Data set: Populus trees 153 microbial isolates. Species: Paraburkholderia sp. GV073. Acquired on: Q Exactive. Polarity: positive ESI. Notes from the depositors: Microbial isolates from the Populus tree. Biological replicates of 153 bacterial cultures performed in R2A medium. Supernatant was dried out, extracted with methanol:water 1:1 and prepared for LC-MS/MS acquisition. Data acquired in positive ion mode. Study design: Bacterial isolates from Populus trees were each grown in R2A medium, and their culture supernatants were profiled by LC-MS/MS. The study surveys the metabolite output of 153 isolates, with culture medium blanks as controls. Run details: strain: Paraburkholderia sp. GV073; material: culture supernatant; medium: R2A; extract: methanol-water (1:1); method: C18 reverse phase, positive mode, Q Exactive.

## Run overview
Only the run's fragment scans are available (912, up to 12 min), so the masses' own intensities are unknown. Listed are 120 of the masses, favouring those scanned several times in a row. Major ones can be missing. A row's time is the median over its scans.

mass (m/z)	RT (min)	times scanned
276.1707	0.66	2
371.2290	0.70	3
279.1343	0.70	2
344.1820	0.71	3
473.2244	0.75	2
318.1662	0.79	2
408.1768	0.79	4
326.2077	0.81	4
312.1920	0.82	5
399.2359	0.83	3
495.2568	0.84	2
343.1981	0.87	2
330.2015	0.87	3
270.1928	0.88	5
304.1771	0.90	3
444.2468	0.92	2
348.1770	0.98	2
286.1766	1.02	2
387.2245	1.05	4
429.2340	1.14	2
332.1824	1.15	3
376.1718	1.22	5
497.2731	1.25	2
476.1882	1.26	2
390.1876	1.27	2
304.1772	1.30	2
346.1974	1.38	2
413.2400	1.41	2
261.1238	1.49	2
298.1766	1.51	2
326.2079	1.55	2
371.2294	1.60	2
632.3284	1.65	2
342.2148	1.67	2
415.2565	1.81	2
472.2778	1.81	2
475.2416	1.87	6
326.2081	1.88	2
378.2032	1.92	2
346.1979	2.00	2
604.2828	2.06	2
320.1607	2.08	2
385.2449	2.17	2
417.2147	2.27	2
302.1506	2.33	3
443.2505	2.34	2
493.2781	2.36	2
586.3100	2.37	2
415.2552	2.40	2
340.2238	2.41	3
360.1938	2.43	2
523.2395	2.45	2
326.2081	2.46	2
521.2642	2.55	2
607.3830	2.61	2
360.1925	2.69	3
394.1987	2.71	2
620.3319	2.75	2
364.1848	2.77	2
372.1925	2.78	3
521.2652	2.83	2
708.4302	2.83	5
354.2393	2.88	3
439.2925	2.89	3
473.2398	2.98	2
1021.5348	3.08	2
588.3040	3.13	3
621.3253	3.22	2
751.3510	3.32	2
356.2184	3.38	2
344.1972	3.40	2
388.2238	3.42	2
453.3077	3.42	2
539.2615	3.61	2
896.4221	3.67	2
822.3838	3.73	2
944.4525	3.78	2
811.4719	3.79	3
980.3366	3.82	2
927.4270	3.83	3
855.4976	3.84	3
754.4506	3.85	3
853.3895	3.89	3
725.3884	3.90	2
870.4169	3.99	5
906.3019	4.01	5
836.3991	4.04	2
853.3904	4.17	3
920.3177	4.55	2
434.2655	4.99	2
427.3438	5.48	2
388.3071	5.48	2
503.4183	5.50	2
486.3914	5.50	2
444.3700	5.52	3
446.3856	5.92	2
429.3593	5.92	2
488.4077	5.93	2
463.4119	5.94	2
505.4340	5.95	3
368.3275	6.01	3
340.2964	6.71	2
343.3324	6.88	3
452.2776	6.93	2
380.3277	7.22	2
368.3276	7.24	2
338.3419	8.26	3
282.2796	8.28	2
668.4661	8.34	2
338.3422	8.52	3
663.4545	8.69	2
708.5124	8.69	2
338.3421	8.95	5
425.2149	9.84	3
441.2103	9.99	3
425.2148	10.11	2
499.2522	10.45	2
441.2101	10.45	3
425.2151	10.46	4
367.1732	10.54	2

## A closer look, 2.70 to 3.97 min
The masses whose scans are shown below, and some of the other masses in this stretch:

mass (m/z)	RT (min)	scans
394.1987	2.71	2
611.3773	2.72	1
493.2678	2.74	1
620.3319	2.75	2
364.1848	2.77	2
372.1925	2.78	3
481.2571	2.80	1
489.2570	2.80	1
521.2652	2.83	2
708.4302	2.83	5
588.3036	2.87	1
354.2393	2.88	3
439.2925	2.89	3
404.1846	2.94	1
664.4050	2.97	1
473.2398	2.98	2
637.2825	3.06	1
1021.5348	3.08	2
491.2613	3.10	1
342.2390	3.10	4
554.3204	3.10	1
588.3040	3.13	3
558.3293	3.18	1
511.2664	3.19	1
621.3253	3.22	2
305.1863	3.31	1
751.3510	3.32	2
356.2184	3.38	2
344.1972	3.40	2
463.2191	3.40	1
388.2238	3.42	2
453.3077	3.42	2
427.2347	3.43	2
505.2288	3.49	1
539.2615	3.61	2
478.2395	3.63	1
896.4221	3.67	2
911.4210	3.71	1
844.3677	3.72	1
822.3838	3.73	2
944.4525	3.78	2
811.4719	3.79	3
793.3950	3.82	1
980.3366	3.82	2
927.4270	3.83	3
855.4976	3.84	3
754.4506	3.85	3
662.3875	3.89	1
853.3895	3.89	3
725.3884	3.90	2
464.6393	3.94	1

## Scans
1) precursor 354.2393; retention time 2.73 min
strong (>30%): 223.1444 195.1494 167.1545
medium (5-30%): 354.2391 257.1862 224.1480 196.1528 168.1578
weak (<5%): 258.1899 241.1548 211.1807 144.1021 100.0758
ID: C18H32N3O4+; most likely C18H31N3O4 as [M+H]+. No structure assigned. Likely class: Carboxylic acids and derivatives.
Fragment ions: 167.1545: C10H19N2+ (loss of C8H13NO4) | 195.1494: C11H19N2O+ (loss of C7H13NO3) | 223.1444: C12H19N2O2+ (loss of C6H13NO2) | 257.1862: C13H25N2O3+ (loss of C5H7NO) | 354.2391: precursor

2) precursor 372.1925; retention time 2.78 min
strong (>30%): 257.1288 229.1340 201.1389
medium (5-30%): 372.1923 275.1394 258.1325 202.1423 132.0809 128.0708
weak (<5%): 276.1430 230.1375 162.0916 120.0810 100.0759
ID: C20H26N3O4+; most likely C20H25N3O4 as [M+H]+. No structure assigned. Likely class: Carboxylic acids and derivatives.
Fragment ions: 128.0708: C6H10NO2+ | 132.0809: C9H10N+ | 201.1389: C13H17N2+ (loss of C7H9NO4) | 229.1340: C14H17N2O+ (loss of C6H9NO3) | 257.1288: C15H17N2O2+ (loss of C5H9NO2) | 275.1394: C15H19N2O3+ (loss of C5H7NO) | 372.1923: precursor

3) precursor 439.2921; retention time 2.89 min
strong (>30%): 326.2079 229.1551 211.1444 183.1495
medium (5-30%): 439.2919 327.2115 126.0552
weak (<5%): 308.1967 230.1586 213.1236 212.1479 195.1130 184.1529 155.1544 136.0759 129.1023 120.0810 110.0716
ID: C22H39N4O5+; most likely C22H38N4O5 as [M+H]+. No structure assigned.
Structure candidates for C22H38N4O5 [M+H]+, most likely first: CC(C)CC(N)C(=O)N1CCCC1C(=O)N1CCCC1C(=O)NC(CC(C)C)C(=O)O 9% | CCC(C)C(N)C(=O)N1CCCC1C(=O)N1CCCC1C(=O)NC(CC(C)C)C(=O)O (in silico) 7% | CCC(C)C(NC(=O)C1CCCN1C(=O)C1CCCN1C(=O)C(N)CC(C)C)C(=O)O (in silico) 4% | CCC(C)C(N)C(=O)N1CCCC1C(=O)N1CCCC1C(=O)NC(C(=O)O)C(C)CC (in silico) 4% | none of these 76%
Fragment ions: 126.0552: C6H8NO2+ | 183.1495: C10H19N2O+ | 211.1444: C11H19N2O2+ | 229.1551: C11H21N2O3+ | 326.2079: C16H28N3O4+ (loss of C6H11NO) | 439.2919: precursor

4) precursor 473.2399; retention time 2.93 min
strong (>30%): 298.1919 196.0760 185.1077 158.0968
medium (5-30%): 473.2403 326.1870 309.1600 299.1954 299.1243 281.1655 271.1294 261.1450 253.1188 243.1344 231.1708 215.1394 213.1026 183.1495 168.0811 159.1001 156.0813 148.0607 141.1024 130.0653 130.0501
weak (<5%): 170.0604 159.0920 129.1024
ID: C24H33N4O6+; most likely C24H32N4O6 as [M+H]+. No structure assigned.
Fragment ions: 130.0501: C5H8NO3+ | 130.0653: C9H8N+ | 141.1024: C7H13N2O+ | 148.0607: C5H10NO4+ | 156.0813: C11H10N+ | 158.0968: C11H12N+ | 159.0920: C10H11N2+ | 168.0811: C12H10N+ | 170.0604: C11H8NO+ | 183.1495: C10H19N2O+ | 185.1077: C12H13N2+ | 196.0760: C13H10NO+ | 213.1026: C13H13N2O+ | 215.1394: C10H19N2O3+ | 231.1708: C11H23N2O3+ | 243.1344: C11H19N2O4+ | 253.1188: C12H17N2O4+ | 261.1450: C11H21N2O5+ | 271.1294: C12H19N2O5+ | 281.1655: C18H21N2O+ (loss of C6H12N2O5) | 298.1919: C18H24N3O+ (loss of C6H9NO5) | 299.1243: C13H19N2O6+ (loss of C11H14N2) | 309.1600: C19H21N2O2+ (loss of C5H12N2O4) | 326.1870: C19H24N3O2+ (loss of C5H9NO4) | 473.2403: precursor

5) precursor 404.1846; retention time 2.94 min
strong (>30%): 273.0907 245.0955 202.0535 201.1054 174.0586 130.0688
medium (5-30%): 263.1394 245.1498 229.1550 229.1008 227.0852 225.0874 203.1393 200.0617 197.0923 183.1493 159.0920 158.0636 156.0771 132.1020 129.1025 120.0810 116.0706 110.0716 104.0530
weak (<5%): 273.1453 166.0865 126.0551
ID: C17H30N3O6S+; most likely C17H29N3O6S as [M+H]+. No structure assigned.
Fragment ions: 104.0530: C4H10NS+ | 110.0716: C5H8N3+ | 116.0706: C5H10NO2+ | 120.0810: C8H10N+ | 126.0551: C6H8NO2+ | 130.0688: C6H12NS+ | 132.1020: C6H14NO2+ | 156.0771: C6H10N3O2+ | 158.0636: C7H12NOS+ | 159.0920: C10H11N2+ | 166.0865: C9H12NO2+ | 174.0586: C7H12NO2S+ | 183.1493: C10H19N2O+ | 197.0923: C9H13N2O3+ | 201.1054: C9H17N2OS+ | 202.0535: C8H12NO3S+ | 203.1393: C9H19N2O3+ | 225.0874: C10H13N2O4+ (loss of C7H17NO2S) | 227.0852: C10H15N2O2S+ (loss of C7H15NO4) | 229.1008: C10H17N2O2S+ (loss of C7H13NO4) | 229.1550: C11H21N2O3+ (loss of C6H9NO3S) | 245.0955: C10H17N2O3S+ (loss of C7H13NO3) | 245.1498: C11H21N2O4+ (loss of C6H9NO2S) | 263.1394: C14H19N2O3+ | 273.0907: C11H17N2O4S+ (loss of C6H13NO2) | 273.1453: C12H21N2O5+ (loss of C5H9NOS)

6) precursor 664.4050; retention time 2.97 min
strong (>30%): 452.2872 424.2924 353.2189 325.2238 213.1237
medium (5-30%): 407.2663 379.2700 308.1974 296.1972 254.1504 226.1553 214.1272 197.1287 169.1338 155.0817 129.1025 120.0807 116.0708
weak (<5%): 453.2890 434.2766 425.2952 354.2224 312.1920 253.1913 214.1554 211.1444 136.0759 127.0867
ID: C32H54N7O8+; most likely C32H53N7O8 as [M+H]+. No structure assigned. Likely class: Polypeptides.
Fragment ions: 116.0708: C5H10NO2+ | 120.0807: C8H10N+ | 127.0867: C6H11N2O+ | 155.0817: C7H11N2O2+ | 169.1338: C9H17N2O+ | 197.1287: C10H17N2O2+ | 213.1237: C10H17N2O3+ | 226.1553: C11H20N3O2+ | 253.1913: C14H25N2O2+ | 254.1504: C12H20N3O3+ | 296.1972: C15H26N3O3+ | 308.1974: C16H26N3O3+ | 312.1920: C15H26N3O4+ | 325.2238: C16H29N4O3+ | 353.2189: C17H29N4O4+ | 407.2663: C21H35N4O4+ | 452.2872: C22H38N5O5+

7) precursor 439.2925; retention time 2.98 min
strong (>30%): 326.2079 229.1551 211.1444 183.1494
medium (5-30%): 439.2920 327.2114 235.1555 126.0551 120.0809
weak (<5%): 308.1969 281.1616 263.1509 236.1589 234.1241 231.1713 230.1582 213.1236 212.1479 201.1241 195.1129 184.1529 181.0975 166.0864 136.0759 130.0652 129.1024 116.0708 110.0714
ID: C22H39N4O5+; most likely C22H38N4O5 as [M+H]+. No structure assigned.
Structure candidates for C22H38N4O5 [M+H]+, most likely first: CC(C)CC(N)C(=O)N1CCCC1C(=O)N1CCCC1C(=O)NC(CC(C)C)C(=O)O 9% | CCC(C)C(N)C(=O)N1CCCC1C(=O)N1CCCC1C(=O)NC(CC(C)C)C(=O)O (in silico) 7% | CCC(C)C(NC(=O)C1CCCN1C(=O)C1CCCN1C(=O)C(N)CC(C)C)C(=O)O (in silico) 4% | CCC(C)C(N)C(=O)N1CCCC1C(=O)N1CCCC1C(=O)NC(C(=O)O)C(C)CC (in silico) 4% | none of these 76%
Fragment ions: 120.0809: C8H10N+ | 126.0551: C6H8NO2+ | 183.1494: C10H19N2O+ | 211.1444: C11H19N2O2+ | 229.1551: C11H21N2O3+ | 234.1241: C12H16N3O2+ | 235.1555: C12H19N4O+ | 326.2079: C16H28N3O4+ (loss of C6H11NO) | 439.2920: precursor

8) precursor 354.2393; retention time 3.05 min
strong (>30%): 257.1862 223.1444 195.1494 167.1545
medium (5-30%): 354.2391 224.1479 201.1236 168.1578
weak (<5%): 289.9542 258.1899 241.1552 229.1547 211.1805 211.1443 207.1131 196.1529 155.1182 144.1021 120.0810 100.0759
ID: C18H32N3O4+; most likely C18H31N3O4 as [M+H]+. No structure assigned.
Fragment ions: 167.1545: C10H19N2+ (loss of C8H13NO4) | 195.1494: C11H19N2O+ (loss of C7H13NO3) | 201.1236: C9H17N2O3+ (loss of C9H15NO) | 223.1444: C12H19N2O2+ (loss of C6H13NO2) | 257.1862: C13H25N2O3+ (loss of C5H7NO) | 354.2391: precursor

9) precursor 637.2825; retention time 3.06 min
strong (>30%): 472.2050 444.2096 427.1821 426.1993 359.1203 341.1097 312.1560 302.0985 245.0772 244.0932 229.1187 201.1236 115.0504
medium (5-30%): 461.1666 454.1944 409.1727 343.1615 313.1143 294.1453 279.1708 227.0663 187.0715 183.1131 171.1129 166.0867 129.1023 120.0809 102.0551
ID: Tentative composition C28H41N6O11+.
Fragment ions: 102.0551: C4H8NO2+ | 115.0504: C4H7N2O2+ | 120.0809: C8H10N+ | 166.0867: C9H12NO2+ | 171.1129: C8H15N2O2+ | 183.1131: C9H15N2O2+ | 187.0715: C7H11N2O4+ | 201.1236: C9H17N2O3+ | 227.0663: C9H11N2O5+ | 229.1187: C10H17N2O4+ | 244.0932: C9H14N3O5+ | 245.0772: C9H13N2O6+ | 279.1708: C15H23N2O3+ | 294.1453: C14H20N3O4+ | 302.0985: C11H16N3O7+ | 312.1560: C14H22N3O5+ | 341.1097: C13H17N4O7+ | 359.1203: C13H19N4O8+ | 409.1727: C18H25N4O7+ | 426.1993: C18H28N5O7+ | 427.1821: C18H27N4O8+ | 444.2096: C18H30N5O8+ (loss of C10H11NO3) | 454.1944: C19H28N5O8+ (loss of C9H13NO3) | 461.1666: C21H25N4O8+ (loss of C7H16N2O3) | 472.2050: C19H30N5O9+ (loss of C9H11NO2)

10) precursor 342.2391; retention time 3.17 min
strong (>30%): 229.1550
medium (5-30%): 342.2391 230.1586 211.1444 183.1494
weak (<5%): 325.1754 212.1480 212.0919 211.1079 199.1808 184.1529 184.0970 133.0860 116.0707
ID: [M+H]+ of C17H31N3O4: diprotin A, CCC(C)C(N)C(=O)N1CCCC1C(=O)NC(C(=O)O)C(C)CC, or an isomer much like it. Likely class: Carboxylic acids and derivatives.
Structure candidates for C17H31N3O4 [M+H]+, most likely first: diprotin A, CCC(C)C(N)C(=O)N1CCCC1C(=O)NC(C(=O)O)C(C)CC 19% | Leu-Pro-Ile, CCC(C)C(NC(=O)C1CCCN1C(=O)C(N)CC(C)C)C(=O)O 7% | Ile-Pro-Leu, CCC(C)C(N)C(=O)N1CCCC1C(=O)NC(CC(C)C)C(=O)O 6% | Leu-Pro-Leu, CC(C)CC(N)C(=O)N1CCCC1C(=O)NC(CC(C)C)C(=O)O 5% | none of these 63%
Fragment ions: 183.1494: C10H19N2O+ (loss of C7H13NO3) | 211.1444: C11H19N2O2+ (loss of C6H13NO2) | 229.1550: C11H21N2O3+ (loss of C6H11NO) | 342.2391: precursor

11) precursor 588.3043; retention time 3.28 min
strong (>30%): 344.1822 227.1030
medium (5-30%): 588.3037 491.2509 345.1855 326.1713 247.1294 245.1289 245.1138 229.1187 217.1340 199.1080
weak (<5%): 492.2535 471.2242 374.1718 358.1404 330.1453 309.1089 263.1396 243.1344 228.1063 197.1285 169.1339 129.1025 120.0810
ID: C29H42N5O8+; most likely C29H41N5O8 as [M+H]+. No structure assigned. Likely class: Polypeptides.
Fragment ions: 199.1080: C9H15N2O3+ | 217.1340: C13H17N2O+ | 227.1030: C10H15N2O4+ | 229.1187: C10H17N2O4+ | 245.1138: C10H17N2O5+ | 245.1289: C14H17N2O2+ | 247.1294: C10H19N2O5+ | 326.1713: C15H24N3O5+ | 344.1822: C15H26N3O6+ | 491.2509: C24H35N4O7+ (loss of C5H7NO) | 588.3037: precursor

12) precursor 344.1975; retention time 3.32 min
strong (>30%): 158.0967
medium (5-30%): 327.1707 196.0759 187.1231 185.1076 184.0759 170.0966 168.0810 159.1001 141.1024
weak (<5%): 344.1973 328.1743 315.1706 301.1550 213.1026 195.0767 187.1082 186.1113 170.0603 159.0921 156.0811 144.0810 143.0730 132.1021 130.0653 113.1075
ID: Composition C19H26N3O3+; not identified further. Likely class: Carboxylic acids and derivatives.
Fragment ions: 132.1021: C6H14NO2+ | 141.1024: C7H13N2O+ | 144.0810: C10H10N+ | 158.0967: C11H12N+ (loss of C8H14N2O3) | 168.0810: C12H10N+ (loss of C7H16N2O3) | 170.0966: C12H12N+ (loss of C7H14N2O3) | 184.0759: C12H10NO+ (loss of C7H16N2O2) | 185.1076: C12H13N2+ (loss of C7H13NO3) | 187.1082: C8H15N2O3+ (loss of C11H11N) | 187.1231: C12H15N2+ (loss of C7H11NO3) | 196.0759: C13H10NO+ (loss of C6H16N2O2) | 327.1707: C19H23N2O3+ (loss of NH3) | 344.1973: precursor

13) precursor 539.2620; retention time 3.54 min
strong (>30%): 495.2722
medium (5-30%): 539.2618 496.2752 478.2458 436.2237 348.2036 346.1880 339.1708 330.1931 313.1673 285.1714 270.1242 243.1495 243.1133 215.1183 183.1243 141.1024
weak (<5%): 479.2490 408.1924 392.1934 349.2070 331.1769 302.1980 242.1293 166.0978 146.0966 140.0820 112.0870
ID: C27H35N6O6+; most likely C27H34N6O6 as [M+H]+. No structure assigned. Likely class: Carboxylic acids and derivatives.
Fragment ions: 140.0820: C6H10N3O+ | 141.1024: C7H13N2O+ | 183.1243: C8H15N4O+ | 215.1183: C13H15N2O+ | 242.1293: C14H16N3O+ | 243.1133: C14H15N2O2+ | 243.1495: C15H19N2O+ | 270.1242: C15H16N3O2+ | 285.1714: C16H21N4O+ | 330.1931: C17H24N5O2+ | 339.1708: C20H23N2O3+ | 346.1880: C17H24N5O3+ (loss of C10H11NO3) | 348.2036: C17H26N5O3+ (loss of C10H9NO3) | 436.2237: C25H30N3O4+ (loss of C2H5N3O2) | 478.2458: C26H32N5O4+ (loss of CH3NO2) | 495.2722: C26H35N6O4+ (loss of CO2) | 539.2618: precursor

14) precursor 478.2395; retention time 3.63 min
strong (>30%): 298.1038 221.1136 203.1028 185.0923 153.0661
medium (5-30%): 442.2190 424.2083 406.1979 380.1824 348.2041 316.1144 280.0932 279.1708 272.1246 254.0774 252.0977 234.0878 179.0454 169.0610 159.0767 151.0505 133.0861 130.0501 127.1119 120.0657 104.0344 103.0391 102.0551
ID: C20H36N3O10+; most likely C20H35N3O10 as [M+H]+. No structure assigned.
Fragment ions: 102.0551: C4H8NO2+ | 103.0391: C4H7O3+ | 104.0344: C3H6NO3+ | 120.0657: C4H10NO3+ | 127.1119: C8H15O+ | 130.0501: C5H8NO3+ | 133.0861: C6H13O3+ | 151.0505: C7H7N2O2+ | 153.0661: C7H9N2O2+ | 159.0767: C6H11N2O3+ | 169.0610: C7H9N2O3+ | 179.0454: C8H7N2O3+ | 185.0923: C8H13N2O3+ | 203.1028: C8H15N2O4+ | 221.1136: C8H17N2O5+ | 234.0878: C11H12N3O3+ | 252.0977: C11H14N3O4+ | 254.0774: C10H12N3O5+ | 272.1246: C11H18N3O5+ | 279.1708: C15H23N2O3+ (loss of C5H13NO7) | 298.1038: C14H18O7+• | 316.1144: C12H18N3O7+ (loss of C8H18O3) | 348.2041: C19H28N2O4+• | 380.1824: C18H26N3O6+ | 406.1979: C20H28N3O6+ | 424.2083: C20H30N3O7+ (loss of 3 H2O) | 442.2190: C20H32N3O8+ (loss of 2 H2O)

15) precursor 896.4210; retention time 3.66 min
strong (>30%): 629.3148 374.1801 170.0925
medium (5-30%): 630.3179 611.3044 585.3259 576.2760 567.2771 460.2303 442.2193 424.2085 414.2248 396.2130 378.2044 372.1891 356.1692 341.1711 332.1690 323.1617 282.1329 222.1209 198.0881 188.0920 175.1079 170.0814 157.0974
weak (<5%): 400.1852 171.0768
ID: Low-mass fragments fit 170.0925 C7H12N3O2+, 170.0814 C8H12NO3+, 157.0974 C7H13N2O2+.

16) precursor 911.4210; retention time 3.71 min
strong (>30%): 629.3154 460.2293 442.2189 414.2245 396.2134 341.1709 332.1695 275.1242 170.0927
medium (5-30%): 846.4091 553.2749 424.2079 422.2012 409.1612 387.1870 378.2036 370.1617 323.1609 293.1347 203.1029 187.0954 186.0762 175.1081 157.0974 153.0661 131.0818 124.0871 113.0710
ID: Low-mass fragments fit 170.0927 C7H12N3O2+, 157.0974 C7H13N2O2+, 153.0661 C7H9N2O2+, 131.0818 C5H11N2O2+, 124.0871 C6H10N3+, 113.0710 C5H9N2O+.

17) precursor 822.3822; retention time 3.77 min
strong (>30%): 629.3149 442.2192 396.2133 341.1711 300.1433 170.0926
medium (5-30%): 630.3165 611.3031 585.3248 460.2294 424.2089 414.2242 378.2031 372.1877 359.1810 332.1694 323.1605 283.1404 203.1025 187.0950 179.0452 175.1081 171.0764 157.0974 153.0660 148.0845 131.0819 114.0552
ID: Low-mass fragments fit 171.0764 C7H11N2O3+, 170.0926 C7H12N3O2+, 157.0974 C7H13N2O2+, 153.0660 C7H9N2O2+, 131.0819 C5H11N2O2+, 114.0552 C5H8NO2+.

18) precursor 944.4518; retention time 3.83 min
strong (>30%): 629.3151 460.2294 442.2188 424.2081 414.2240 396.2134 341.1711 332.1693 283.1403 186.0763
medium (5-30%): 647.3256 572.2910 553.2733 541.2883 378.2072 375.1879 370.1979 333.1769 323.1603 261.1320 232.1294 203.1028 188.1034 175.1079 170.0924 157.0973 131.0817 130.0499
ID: Low-mass fragments fit 170.0924 C7H12N3O2+, 157.0973 C7H13N2O2+, 131.0817 C5H11N2O2+, 130.0499 C5H8NO3+.

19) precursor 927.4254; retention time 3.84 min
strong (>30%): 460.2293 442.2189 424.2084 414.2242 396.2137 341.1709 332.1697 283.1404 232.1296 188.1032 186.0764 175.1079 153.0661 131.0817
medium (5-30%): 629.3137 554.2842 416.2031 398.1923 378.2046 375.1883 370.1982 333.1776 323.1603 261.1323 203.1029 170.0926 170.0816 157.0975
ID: Low-mass fragments fit 170.0926 C7H12N3O2+, 170.0816 C8H12NO3+, 157.0975 C7H13N2O2+, 153.0661 C7H9N2O2+, 131.0817 C5H11N2O2+.

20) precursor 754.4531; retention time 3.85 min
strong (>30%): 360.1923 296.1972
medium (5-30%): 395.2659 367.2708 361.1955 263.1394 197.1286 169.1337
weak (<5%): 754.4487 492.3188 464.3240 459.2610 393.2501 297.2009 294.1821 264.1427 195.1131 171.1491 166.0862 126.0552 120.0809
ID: Composition C39H60N7O8+; not identified further.
Fragment ions: 169.1337: C9H17N2O+ | 197.1286: C10H17N2O2+ | 263.1394: C14H19N2O3+ | 296.1972: C15H26N3O3+ | 395.2659: C20H35N4O4+ | 754.4487: precursor

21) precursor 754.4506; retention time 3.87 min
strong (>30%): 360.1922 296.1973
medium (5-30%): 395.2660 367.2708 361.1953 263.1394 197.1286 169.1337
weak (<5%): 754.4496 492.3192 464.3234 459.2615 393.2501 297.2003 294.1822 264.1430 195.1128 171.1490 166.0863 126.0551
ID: Composition C39H60N7O8+; not identified further.
Fragment ions: 169.1337: C9H17N2O+ | 197.1286: C10H17N2O2+ | 263.1394: C14H19N2O3+ | 296.1973: C15H26N3O3+ | 395.2660: C20H35N4O4+ | 754.4496: precursor

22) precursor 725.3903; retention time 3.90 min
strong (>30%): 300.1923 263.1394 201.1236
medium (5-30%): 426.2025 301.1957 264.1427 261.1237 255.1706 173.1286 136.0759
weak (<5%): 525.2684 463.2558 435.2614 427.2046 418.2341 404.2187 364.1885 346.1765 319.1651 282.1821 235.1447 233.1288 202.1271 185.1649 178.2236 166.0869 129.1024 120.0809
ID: C37H53N6O9+; most likely C37H52N6O9 as [M+H]+. No structure assigned.
Structure candidates for C37H52N6O9 [M+H]+, most likely first: CC(C)CC(NC(=O)C(N)CO)C(=O)NC(C(=O)NC(Cc1ccc(O)cc1)C(=O)N1CCCC1C(=O)NC(Cc1ccccc1)C(=O)O)C(C)C (in silico) 10% | none of these 90%
Fragment ions: 136.0759: C8H10NO+ | 173.1286: C8H17N2O2+ | 201.1236: C9H17N2O3+ | 233.1288: C13H17N2O2+ | 255.1706: C13H23N2O3+ | 261.1237: C14H17N2O3+ | 263.1394: C14H19N2O3+ | 300.1923: C14H26N3O4+ | 426.2025: C23H28N3O5+

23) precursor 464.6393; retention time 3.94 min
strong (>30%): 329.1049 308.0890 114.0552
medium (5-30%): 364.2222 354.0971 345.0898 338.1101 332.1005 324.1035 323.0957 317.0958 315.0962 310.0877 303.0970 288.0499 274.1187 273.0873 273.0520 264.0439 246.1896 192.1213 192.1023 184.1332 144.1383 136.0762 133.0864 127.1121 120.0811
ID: Low-mass fragments fit 144.1383 C8H18NO+, 136.0762 C8H10NO+, 133.0864 C6H13O3+, 127.1121 C8H15O+, 120.0811 C8H10N+, 114.0552 C5H8NO2+.

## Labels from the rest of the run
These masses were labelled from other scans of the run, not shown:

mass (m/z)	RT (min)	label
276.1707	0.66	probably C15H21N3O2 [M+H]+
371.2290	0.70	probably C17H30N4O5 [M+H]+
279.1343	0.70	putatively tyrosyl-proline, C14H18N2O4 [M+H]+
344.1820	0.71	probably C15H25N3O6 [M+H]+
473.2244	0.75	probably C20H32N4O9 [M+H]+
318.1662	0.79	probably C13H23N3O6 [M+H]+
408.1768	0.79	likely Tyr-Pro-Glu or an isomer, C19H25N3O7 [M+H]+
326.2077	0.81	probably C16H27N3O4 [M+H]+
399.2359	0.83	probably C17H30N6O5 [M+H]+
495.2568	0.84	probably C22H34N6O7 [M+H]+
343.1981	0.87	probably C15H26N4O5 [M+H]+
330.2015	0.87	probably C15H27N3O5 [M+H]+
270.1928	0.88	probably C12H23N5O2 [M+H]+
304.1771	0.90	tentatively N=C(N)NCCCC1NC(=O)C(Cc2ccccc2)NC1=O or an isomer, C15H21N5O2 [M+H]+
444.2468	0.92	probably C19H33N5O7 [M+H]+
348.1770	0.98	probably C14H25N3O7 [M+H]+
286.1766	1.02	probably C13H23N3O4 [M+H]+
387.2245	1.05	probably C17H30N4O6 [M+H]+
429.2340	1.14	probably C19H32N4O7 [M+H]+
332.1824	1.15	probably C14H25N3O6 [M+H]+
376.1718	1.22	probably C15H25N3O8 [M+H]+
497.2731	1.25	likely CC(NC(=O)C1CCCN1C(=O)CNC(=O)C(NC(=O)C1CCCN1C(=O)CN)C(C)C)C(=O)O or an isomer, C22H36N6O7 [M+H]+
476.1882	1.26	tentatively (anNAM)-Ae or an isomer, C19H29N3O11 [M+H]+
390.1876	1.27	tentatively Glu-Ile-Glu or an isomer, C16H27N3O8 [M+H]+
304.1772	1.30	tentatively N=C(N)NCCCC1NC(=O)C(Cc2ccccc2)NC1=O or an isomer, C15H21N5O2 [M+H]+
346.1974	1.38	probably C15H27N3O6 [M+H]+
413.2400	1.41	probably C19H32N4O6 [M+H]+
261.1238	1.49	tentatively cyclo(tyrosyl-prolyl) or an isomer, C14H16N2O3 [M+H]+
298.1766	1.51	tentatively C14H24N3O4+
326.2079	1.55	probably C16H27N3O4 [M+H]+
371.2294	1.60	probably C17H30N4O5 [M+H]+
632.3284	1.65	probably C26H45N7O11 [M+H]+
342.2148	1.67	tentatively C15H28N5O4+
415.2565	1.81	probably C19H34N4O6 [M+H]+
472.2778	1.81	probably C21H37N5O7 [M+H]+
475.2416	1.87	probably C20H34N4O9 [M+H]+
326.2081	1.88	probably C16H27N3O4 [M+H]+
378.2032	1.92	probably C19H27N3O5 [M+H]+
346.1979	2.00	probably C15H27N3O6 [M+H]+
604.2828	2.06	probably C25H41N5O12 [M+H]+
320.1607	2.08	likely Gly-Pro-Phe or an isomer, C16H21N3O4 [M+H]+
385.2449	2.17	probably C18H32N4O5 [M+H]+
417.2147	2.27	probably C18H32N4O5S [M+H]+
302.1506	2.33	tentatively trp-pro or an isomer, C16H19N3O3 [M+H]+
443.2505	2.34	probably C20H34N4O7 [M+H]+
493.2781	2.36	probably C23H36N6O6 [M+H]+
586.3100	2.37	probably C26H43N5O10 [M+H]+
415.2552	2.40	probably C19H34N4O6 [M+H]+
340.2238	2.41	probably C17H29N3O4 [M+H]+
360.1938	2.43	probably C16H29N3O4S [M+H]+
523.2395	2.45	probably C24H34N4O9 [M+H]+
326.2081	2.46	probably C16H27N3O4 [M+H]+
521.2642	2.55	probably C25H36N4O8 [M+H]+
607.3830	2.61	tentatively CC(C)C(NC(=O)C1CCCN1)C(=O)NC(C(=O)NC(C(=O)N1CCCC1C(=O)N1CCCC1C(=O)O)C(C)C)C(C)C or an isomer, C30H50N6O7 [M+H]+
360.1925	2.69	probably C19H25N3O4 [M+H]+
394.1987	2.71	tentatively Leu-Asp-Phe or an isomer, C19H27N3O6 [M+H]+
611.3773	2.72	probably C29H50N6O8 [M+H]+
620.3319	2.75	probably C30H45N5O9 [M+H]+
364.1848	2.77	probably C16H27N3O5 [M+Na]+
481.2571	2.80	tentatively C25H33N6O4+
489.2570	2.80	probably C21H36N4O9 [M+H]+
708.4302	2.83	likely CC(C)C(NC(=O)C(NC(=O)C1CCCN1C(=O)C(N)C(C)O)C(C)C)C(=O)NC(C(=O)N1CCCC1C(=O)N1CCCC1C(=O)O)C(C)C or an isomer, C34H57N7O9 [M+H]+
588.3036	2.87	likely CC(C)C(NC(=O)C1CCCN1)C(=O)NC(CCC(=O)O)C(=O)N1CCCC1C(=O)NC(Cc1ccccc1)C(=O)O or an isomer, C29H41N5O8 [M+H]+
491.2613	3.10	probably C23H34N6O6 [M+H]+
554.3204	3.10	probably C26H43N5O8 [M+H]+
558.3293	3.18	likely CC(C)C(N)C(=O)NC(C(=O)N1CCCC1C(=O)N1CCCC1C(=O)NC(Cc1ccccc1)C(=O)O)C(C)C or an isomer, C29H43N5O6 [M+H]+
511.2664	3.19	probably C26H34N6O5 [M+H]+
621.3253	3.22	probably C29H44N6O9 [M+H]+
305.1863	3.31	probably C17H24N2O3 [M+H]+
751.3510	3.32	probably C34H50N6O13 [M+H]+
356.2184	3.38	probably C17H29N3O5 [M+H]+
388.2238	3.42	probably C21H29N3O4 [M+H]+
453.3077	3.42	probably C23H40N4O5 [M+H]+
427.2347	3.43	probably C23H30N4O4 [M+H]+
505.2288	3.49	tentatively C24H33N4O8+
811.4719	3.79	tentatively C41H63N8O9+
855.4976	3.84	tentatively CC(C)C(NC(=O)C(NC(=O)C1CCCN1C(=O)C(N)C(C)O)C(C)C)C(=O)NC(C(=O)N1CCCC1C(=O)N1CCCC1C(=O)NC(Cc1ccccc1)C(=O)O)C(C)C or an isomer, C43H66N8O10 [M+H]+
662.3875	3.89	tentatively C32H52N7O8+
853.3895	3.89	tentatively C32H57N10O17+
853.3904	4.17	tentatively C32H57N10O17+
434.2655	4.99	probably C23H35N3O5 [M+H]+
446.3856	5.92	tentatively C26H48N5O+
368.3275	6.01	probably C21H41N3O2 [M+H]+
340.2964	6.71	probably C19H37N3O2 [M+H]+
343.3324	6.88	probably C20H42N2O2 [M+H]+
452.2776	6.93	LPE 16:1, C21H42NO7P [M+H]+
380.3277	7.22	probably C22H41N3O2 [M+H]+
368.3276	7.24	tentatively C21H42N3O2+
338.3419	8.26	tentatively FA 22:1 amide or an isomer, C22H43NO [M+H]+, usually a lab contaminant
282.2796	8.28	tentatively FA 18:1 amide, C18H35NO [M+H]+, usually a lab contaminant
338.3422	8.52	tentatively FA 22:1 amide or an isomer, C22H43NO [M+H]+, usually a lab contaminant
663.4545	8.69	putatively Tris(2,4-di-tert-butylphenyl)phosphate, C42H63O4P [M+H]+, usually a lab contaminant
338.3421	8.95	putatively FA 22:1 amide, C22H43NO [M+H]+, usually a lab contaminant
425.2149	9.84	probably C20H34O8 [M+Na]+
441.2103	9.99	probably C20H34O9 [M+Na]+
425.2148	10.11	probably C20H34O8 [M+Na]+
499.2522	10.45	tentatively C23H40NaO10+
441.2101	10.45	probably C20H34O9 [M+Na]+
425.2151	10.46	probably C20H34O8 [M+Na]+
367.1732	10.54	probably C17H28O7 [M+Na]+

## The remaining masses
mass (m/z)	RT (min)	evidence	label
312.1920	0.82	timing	probably [M+H-H2O]+ of the molecule that gives 330.2015 (C15H27N3O5)
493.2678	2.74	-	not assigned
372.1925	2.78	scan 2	probably C20H25N3O4 [M+H]+
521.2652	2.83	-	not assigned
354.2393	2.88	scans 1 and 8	probably C18H31N3O4 [M+H]+
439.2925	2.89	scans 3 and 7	probably C22H38N4O5 [M+H]+
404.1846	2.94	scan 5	probably C17H29N3O6S [M+H]+
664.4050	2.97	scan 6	probably C32H53N7O8 [M+H]+
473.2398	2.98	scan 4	probably C24H32N4O6 [M+H]+
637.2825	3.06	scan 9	tentatively C28H41N6O11+
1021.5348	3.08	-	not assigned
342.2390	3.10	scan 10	diprotin A or an isomer, C17H31N3O4 [M+H]+
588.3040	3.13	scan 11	probably C29H41N5O8 [M+H]+
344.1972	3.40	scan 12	C19H26N3O3+
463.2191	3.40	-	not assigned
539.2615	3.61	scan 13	probably C27H34N6O6 [M+H]+
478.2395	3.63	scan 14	probably C20H35N3O10 [M+H]+
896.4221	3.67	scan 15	not assigned
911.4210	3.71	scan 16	not assigned
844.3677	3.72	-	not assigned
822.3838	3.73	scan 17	not assigned
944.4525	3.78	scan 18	not assigned
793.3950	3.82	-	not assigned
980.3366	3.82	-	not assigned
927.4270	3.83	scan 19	not assigned
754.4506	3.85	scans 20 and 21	C39H60N7O8+
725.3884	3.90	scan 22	probably C37H52N6O9 [M+H]+
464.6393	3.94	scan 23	not assigned
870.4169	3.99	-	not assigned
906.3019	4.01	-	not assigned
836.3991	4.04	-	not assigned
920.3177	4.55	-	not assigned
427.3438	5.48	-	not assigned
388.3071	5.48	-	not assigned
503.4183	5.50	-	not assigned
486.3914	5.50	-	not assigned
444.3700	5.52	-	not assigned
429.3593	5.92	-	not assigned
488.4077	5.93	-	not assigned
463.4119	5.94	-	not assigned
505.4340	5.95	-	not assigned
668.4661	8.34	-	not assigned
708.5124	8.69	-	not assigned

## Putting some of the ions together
- At 0.87 min, 2 masses probably come from one molecule, C15H27N3O5: 330.2015 [M+H]+ and 312.1920 [M+H-H2O]+.